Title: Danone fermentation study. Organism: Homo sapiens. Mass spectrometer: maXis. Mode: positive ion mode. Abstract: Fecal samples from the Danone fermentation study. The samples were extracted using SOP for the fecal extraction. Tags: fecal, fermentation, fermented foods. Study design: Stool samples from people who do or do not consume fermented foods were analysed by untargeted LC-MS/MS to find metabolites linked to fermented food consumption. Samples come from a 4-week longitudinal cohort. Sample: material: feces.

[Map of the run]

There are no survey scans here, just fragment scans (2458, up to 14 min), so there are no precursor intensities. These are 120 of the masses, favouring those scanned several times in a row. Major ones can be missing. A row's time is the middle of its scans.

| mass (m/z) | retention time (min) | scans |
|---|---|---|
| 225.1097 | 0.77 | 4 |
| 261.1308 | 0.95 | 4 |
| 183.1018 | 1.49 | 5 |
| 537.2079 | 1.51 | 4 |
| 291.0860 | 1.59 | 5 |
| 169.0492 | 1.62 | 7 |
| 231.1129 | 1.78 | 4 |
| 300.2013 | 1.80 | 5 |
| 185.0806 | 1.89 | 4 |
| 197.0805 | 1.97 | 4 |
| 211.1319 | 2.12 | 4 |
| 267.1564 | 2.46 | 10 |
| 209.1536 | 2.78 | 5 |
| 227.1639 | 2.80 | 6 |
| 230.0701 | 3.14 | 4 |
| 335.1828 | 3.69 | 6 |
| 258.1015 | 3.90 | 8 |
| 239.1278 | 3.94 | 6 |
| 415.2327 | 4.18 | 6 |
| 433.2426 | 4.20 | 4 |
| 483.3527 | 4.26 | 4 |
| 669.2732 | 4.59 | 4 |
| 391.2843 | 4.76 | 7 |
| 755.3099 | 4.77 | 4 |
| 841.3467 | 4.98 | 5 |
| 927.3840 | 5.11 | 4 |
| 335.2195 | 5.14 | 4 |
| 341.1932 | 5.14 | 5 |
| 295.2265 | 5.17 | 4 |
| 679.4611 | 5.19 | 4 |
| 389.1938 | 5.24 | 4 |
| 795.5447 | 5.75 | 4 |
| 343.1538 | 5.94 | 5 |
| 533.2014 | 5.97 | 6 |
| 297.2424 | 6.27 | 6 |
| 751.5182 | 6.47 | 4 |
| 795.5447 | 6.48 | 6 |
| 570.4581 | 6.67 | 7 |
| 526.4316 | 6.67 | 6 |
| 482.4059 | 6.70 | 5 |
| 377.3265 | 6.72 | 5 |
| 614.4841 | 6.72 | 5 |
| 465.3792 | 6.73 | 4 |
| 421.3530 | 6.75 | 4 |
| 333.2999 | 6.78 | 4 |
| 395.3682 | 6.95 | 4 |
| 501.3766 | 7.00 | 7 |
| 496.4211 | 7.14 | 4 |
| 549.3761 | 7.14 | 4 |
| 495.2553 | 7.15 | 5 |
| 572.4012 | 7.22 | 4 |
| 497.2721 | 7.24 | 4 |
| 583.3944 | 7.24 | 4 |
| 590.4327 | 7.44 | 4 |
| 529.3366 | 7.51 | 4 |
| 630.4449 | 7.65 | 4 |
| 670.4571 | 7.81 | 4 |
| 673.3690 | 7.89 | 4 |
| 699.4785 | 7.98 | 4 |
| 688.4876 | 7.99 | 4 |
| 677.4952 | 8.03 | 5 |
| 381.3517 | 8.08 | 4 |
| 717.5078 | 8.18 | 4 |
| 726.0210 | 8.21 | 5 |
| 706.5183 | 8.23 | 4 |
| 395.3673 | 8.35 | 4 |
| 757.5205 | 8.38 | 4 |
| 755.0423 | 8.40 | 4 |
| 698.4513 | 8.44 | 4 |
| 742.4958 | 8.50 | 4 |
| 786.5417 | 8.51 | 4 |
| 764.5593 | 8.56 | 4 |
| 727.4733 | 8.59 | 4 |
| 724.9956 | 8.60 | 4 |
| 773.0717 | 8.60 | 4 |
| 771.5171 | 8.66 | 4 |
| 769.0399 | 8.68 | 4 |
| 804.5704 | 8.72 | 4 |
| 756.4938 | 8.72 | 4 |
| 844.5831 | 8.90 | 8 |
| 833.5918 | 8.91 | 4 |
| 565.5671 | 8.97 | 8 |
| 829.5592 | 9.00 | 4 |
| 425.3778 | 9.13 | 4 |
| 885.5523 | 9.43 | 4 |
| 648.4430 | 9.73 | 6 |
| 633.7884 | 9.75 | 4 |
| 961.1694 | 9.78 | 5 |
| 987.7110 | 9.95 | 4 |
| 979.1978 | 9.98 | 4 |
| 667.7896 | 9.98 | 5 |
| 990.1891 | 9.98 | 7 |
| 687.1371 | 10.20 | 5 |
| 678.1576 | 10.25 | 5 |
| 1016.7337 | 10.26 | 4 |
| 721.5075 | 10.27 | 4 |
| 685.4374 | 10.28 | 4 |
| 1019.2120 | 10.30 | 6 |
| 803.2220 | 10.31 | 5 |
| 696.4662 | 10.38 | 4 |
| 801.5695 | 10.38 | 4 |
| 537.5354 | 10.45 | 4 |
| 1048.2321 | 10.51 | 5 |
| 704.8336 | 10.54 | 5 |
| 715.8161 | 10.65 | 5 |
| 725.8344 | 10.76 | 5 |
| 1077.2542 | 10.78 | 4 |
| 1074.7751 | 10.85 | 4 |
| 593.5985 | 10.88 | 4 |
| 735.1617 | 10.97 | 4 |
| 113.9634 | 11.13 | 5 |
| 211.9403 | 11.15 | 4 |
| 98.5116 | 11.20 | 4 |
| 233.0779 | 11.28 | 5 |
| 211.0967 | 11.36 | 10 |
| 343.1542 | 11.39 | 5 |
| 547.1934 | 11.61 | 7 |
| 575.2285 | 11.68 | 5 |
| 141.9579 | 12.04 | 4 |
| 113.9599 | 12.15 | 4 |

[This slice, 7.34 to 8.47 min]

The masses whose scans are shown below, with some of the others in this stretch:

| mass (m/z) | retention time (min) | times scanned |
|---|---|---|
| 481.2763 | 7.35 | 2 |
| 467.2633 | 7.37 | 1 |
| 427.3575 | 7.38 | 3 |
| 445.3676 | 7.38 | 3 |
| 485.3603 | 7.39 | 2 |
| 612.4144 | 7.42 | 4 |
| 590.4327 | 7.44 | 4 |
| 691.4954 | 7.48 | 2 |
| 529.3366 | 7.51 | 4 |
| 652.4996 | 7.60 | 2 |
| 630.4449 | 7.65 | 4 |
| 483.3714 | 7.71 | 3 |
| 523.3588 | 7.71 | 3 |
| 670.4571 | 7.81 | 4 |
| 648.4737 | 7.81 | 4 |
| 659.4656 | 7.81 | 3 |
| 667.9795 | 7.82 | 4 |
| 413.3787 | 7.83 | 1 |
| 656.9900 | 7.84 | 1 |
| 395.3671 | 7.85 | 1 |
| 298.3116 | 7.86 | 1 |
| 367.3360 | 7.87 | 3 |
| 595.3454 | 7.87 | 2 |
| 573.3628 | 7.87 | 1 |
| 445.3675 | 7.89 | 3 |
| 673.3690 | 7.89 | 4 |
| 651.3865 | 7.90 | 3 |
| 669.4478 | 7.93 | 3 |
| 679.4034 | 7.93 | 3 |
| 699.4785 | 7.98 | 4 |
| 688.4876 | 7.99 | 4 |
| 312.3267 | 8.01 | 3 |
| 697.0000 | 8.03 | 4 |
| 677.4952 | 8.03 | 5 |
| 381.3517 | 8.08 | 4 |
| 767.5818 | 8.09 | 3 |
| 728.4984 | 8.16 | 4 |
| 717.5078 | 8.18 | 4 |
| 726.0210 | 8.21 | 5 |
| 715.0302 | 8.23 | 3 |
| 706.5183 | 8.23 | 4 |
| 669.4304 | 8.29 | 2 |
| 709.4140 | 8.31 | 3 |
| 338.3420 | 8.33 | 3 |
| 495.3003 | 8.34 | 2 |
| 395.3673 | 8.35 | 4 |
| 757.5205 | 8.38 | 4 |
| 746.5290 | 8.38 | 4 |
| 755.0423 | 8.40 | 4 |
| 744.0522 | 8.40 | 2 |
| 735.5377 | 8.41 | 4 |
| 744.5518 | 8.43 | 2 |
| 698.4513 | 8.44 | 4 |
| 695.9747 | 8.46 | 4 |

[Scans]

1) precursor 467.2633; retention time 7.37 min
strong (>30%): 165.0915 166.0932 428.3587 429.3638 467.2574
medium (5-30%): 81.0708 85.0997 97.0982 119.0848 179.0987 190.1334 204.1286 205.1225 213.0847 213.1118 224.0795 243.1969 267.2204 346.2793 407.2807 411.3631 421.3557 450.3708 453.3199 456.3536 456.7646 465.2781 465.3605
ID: Small ions: 119.0848 C9H11+.

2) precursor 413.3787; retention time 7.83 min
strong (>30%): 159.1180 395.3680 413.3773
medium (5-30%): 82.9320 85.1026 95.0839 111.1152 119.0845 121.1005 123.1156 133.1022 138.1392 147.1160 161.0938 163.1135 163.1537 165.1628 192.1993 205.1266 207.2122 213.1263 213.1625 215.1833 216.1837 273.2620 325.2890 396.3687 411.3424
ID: Ion formula C29H49O+; adduct and structure open.

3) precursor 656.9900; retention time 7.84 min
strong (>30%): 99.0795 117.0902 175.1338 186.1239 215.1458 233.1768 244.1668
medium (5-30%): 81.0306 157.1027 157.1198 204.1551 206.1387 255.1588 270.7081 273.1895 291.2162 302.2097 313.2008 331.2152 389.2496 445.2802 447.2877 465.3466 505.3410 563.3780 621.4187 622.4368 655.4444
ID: Unknown.

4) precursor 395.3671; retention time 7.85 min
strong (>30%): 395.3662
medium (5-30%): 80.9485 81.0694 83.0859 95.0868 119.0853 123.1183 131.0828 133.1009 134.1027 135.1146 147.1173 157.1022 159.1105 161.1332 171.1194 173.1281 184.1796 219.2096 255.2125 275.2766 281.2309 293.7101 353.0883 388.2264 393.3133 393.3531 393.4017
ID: Tentative composition C29H47+.

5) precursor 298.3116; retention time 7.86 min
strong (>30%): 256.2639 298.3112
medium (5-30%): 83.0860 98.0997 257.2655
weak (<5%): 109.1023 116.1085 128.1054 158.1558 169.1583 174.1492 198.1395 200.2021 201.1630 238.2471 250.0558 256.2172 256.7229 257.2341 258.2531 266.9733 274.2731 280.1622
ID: Likely formula C19H39NO ([M+H]+, ion C19H40NO+). A better scan would help confirm this.
Assigned peaks: 83.0860 = C6H11+; 256.2639 = C16H34NO+ (C3H6 lost); 298.3112 = precursor

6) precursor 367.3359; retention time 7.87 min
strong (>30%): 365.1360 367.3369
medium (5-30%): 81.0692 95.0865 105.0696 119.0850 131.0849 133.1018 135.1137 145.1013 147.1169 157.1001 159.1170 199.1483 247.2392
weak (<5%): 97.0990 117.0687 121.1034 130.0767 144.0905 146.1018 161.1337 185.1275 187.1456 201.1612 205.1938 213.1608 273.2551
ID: Ion formula C27H43+; adduct and structure open. Class: Steroids and steroid derivatives.
Assigned peaks: 81.0692 = C6H9+; 105.0696 = C8H9+; 119.0850 = C9H11+; 131.0849 = C10H11+; 133.1018 = C10H13+; 145.1013 = C11H13+; 147.1169 = C11H15+; 157.1001 = C12H13+; 159.1170 = C12H15+; 199.1483 = C15H19+ (C12H24 lost); 205.1938 = C15H25+ (C12H18 lost); 367.3369 = precursor

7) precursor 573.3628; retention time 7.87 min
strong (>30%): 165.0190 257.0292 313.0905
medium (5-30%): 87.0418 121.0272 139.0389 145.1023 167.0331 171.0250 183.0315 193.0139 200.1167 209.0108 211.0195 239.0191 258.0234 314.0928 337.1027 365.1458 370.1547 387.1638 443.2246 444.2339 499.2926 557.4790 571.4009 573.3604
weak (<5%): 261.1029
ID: Tentative composition C30H53O10+. A better scan would help confirm this.
Assigned peaks: 139.0389 = C7H7O3+; 165.0190 = C8H5O4+; 167.0331 = C8H7O4+; 193.0139 = C9H5O5+; 239.0191 = C10H7O7+; 257.0292 = C10H9O8+; 313.0905 = C14H17O8+; 365.1458 = C15H25O10+; 387.1638 = C18H27O9+ (C12H26O lost); 443.2246 = C22H35O9+ (C8H18O lost); 444.2339 = C22H36O9+•; 499.2926 = C26H43O9+ (C4H10O lost); 573.3604 = precursor

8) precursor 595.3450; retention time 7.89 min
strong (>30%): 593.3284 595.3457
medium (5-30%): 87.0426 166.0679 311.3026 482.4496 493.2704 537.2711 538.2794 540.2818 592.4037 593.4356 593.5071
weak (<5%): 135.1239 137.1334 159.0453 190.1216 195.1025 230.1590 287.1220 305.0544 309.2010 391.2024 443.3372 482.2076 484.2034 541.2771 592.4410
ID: Tentative composition C30H52NaO10+. Another ion of the same compound would help confirm this.

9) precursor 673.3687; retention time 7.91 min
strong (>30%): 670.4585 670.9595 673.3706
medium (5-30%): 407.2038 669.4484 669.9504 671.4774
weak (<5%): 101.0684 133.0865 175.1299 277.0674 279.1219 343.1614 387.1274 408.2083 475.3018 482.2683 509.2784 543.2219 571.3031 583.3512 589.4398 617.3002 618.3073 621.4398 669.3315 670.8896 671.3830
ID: Tentative composition C39H54NaO8+. Another ion of the same compound would help confirm this.

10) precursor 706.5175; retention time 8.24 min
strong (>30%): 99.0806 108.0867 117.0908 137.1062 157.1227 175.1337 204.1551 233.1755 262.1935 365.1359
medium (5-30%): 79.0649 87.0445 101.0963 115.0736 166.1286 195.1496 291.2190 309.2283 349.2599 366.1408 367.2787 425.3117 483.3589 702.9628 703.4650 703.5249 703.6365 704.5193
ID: Small ions: 157.1227 C9H17O2+, 101.0963 C6H13O+, 99.0806 C6H11O+, 87.0445 C4H7O2+.

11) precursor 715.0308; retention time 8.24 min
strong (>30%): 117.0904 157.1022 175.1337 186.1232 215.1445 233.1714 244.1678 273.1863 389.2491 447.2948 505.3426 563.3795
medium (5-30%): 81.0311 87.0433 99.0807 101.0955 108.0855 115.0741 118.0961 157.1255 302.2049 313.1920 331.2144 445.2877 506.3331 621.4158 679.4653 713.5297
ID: Small ions: 99.0807 C6H11O+, 87.0433 C4H7O2+.

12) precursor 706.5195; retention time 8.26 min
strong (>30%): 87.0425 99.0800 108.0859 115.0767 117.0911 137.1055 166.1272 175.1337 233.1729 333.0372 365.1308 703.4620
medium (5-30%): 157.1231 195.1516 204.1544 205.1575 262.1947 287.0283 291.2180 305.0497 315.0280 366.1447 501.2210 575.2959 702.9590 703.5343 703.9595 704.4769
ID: Small ions: 157.1231 C9H17O2+, 117.0911 C6H13O2+.

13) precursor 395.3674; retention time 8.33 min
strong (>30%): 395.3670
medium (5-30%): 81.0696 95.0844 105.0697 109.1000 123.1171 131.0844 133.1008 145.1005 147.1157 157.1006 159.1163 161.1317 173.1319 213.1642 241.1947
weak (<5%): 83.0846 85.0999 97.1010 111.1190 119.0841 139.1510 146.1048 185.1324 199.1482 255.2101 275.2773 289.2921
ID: Tentative composition C29H47+. Class: Steroids and steroid derivatives.
Assigned peaks: 81.0696 = C6H9+; 83.0846 = C6H11+; 95.0844 = C7H11+; 97.1010 = C7H13+; 105.0697 = C8H9+; 123.1171 = C9H15+; 131.0844 = C10H11+; 133.1008 = C10H13+; 145.1005 = C11H13+; 147.1157 = C11H15+; 157.1006 = C12H13+; 159.1163 = C12H15+; 161.1317 = C12H17+; 173.1319 = C13H17+; 185.1324 = C14H17+; 199.1482 = C15H19+ (C14H28 lost); 213.1642 = C16H21+ (C13H26 lost); 241.1947 = C18H25+ (C11H22 lost); 255.2101 = C19H27+ (C10H20 lost); 395.3670 = precursor
Ranked candidates: Ikshusterol, CCC(CCC(C)C1CCC2C3C(O)C=C4CC(O)CCC4(C)C3CCC12C)C(C)C as [M+H-2H2O]+: 0.19; Stigmast-4-ene-3,6-diol, CCC(CCC(C)C1CCC2C3CC(O)C4=CC(O)CCC4(C)C3CCC12C)C(C)C as [M+H-2H2O]+: 0.04; CCC(CCC(C)C1CCC2C3C=CC4=CC=CCC4(C)C3CCC12C)C(C)C as [M+H]+: 0.04; not listed: 0.73

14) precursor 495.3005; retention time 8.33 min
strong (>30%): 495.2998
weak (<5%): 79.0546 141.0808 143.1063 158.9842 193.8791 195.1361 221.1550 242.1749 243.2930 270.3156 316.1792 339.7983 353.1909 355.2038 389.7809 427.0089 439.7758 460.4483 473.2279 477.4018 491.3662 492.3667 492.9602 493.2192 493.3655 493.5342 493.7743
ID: Ion formula C29H45NaO3P+; adduct and structure open. Another ion of the same compound would help confirm this.

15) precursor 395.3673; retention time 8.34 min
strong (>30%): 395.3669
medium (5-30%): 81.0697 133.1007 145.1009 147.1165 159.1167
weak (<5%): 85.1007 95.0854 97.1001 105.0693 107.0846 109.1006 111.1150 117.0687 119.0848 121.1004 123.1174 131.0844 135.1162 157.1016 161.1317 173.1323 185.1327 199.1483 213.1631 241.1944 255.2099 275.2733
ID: Tentative composition C29H47+. Class: Steroids and steroid derivatives.
Assigned peaks: 81.0697 = C6H9+; 85.1007 = C6H13+; 95.0854 = C7H11+; 97.1001 = C7H13+; 105.0693 = C8H9+; 107.0846 = C8H11+; 109.1006 = C8H13+; 119.0848 = C9H11+; 121.1004 = C9H13+; 123.1174 = C9H15+; 133.1007 = C10H13+; 135.1162 = C10H15+; 145.1009 = C11H13+; 147.1165 = C11H15+; 157.1016 = C12H13+; 159.1167 = C12H15+; 161.1317 = C12H17+; 173.1323 = C13H17+; 185.1327 = C14H17+; 199.1483 = C15H19+ (C14H28 lost); 213.1631 = C16H21+ (C13H26 lost); 241.1944 = C18H25+ (C11H22 lost); 255.2099 = C19H27+ (C10H20 lost); 275.2733 = C20H35+ (C9H12 lost); 395.3669 = precursor
Ranked candidates: Ikshusterol, CCC(CCC(C)C1CCC2C3C(O)C=C4CC(O)CCC4(C)C3CCC12C)C(C)C as [M+H-2H2O]+: 0.19; Stigmast-4-ene-3,6-diol, CCC(CCC(C)C1CCC2C3CC(O)C4=CC(O)CCC4(C)C3CCC12C)C(C)C as [M+H-2H2O]+: 0.04; CCC(CCC(C)C1CCC2C3C=CC4=CC=CCC4(C)C3CCC12C)C(C)C as [M+H]+: 0.04; not listed: 0.73

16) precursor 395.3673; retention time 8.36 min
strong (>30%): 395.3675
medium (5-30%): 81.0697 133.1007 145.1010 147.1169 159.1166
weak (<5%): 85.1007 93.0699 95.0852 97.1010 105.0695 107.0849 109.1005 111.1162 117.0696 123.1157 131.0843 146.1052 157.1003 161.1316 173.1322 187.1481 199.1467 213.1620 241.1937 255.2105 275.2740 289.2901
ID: Tentative composition C29H47+. Class: Steroids and steroid derivatives.
Assigned peaks: 81.0697 = C6H9+; 85.1007 = C6H13+; 93.0699 = C7H9+; 95.0852 = C7H11+; 97.1010 = C7H13+; 105.0695 = C8H9+; 107.0849 = C8H11+; 109.1005 = C8H13+; 111.1162 = C8H15+; 117.0696 = C9H9+; 133.1007 = C10H13+; 145.1010 = C11H13+; 147.1169 = C11H15+; 157.1003 = C12H13+; 159.1166 = C12H15+; 161.1316 = C12H17+; 173.1322 = C13H17+; 187.1481 = C14H19+; 241.1937 = C18H25+ (C11H22 lost); 255.2105 = C19H27+ (C10H20 lost); 275.2740 = C20H35+ (C9H12 lost); 289.2901 = C21H37+ (C8H10 lost); 395.3675 = precursor
Ranked candidates: Ikshusterol, CCC(CCC(C)C1CCC2C3C(O)C=C4CC(O)CCC4(C)C3CCC12C)C(C)C as [M+H-2H2O]+: 0.19; Stigmast-4-ene-3,6-diol, CCC(CCC(C)C1CCC2C3CC(O)C4=CC(O)CCC4(C)C3CCC12C)C(C)C as [M+H-2H2O]+: 0.04; CCC(CCC(C)C1CCC2C3C=CC4=CC=CCC4(C)C3CCC12C)C(C)C as [M+H]+: 0.04; not listed: 0.73

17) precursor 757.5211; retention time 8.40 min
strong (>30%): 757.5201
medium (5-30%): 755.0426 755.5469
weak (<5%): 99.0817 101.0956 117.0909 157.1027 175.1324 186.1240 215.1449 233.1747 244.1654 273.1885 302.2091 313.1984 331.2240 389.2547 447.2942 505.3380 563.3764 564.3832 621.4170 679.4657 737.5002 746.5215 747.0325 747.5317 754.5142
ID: Tentative composition C41H75NO9P+. What was isolated is the M+1 isotope of that ion.

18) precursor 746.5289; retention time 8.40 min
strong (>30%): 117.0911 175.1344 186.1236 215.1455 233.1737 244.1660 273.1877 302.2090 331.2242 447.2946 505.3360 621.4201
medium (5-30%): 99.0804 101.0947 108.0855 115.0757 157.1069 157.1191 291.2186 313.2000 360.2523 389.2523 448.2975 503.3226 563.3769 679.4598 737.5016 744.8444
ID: Small ions: 117.0911 C6H13O2+, 115.0757 C6H11O2+.

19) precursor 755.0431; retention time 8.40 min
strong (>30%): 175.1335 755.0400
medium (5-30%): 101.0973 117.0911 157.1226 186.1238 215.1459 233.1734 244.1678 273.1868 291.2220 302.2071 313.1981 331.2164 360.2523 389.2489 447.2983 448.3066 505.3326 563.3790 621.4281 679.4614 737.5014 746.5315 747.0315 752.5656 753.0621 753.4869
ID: Small ions: 157.1226 C9H17O2+, 117.0911 C6H13O2+.

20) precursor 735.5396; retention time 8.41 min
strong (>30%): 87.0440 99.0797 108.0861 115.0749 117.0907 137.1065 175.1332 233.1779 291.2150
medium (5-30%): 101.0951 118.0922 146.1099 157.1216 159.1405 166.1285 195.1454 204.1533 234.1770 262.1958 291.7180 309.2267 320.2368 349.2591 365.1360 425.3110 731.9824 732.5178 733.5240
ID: Small ions: 137.1065 C8H13N2+, 87.0440 C4H7O2+.

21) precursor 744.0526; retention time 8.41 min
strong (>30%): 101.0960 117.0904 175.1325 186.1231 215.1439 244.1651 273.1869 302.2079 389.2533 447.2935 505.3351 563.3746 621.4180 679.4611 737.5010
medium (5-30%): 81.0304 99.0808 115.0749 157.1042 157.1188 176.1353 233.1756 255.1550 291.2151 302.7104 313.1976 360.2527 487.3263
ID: Small ions: 99.0808 C6H11O+.

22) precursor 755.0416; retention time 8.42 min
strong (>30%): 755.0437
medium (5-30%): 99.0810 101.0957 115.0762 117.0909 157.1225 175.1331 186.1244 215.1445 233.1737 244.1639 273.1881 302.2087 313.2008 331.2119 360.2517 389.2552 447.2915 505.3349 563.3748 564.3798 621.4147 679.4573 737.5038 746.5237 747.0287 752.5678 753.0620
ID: Small ions: 157.1225 C9H17O2+, 115.0762 C6H11O2+, 99.0810 C6H11O+.

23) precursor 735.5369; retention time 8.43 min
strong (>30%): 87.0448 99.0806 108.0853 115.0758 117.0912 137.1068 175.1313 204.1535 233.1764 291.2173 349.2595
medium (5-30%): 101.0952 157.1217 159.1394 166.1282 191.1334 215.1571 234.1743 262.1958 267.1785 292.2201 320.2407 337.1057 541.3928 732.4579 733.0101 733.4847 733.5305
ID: Small ions: 137.1068 C8H13N2+, 117.0912 C6H13O2+, 115.0758 C6H11O2+, 99.0806 C6H11O+, 87.0448 C4H7O2+.

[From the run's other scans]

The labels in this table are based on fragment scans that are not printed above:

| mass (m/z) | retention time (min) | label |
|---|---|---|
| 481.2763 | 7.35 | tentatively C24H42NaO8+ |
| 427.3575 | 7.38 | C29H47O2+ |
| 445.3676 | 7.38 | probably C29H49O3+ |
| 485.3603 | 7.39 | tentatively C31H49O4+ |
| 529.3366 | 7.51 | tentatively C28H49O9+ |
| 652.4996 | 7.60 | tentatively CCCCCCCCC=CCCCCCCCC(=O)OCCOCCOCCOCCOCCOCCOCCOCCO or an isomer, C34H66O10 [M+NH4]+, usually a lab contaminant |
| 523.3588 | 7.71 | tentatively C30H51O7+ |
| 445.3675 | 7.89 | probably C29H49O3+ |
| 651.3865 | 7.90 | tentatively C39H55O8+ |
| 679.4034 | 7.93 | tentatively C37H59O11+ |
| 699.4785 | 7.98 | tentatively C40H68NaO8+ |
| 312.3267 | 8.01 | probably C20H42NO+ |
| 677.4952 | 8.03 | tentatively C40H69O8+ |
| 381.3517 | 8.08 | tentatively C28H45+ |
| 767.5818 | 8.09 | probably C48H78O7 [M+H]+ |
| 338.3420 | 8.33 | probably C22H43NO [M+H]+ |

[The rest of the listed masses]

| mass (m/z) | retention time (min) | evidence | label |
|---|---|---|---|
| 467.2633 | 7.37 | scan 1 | unlabelled |
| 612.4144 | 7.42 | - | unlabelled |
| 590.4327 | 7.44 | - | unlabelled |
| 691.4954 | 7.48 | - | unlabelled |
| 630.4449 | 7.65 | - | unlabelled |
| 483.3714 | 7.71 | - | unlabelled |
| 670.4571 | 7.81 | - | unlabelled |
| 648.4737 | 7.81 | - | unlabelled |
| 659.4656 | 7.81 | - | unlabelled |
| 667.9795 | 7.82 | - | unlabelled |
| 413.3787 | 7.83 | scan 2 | probably C29H49O+ |
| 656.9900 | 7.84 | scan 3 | unlabelled |
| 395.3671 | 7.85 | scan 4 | tentatively C29H47+ |
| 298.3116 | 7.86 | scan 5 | probably C19H39NO [M+H]+ |
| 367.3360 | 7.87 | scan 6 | C27H43+ |
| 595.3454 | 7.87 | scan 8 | tentatively C30H52NaO10+ |
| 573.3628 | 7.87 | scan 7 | tentatively C30H53O10+ |
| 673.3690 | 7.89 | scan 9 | tentatively C39H54NaO8+ |
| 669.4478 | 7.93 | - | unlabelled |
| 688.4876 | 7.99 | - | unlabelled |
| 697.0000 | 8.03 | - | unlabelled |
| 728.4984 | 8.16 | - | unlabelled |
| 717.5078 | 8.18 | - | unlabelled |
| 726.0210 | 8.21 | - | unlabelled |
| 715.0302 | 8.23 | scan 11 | unlabelled |
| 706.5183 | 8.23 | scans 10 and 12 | unlabelled |
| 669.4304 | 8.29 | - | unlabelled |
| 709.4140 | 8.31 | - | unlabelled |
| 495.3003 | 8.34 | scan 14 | probably C29H45NaO3P+ |
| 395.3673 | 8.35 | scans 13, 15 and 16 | tentatively C29H47+ |
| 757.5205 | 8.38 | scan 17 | perhaps an isotope peak of C41H75NO9P+ |
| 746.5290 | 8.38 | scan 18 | unlabelled |
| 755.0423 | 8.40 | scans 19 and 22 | unlabelled |
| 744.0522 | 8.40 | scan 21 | unlabelled |
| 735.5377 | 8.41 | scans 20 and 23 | unlabelled |
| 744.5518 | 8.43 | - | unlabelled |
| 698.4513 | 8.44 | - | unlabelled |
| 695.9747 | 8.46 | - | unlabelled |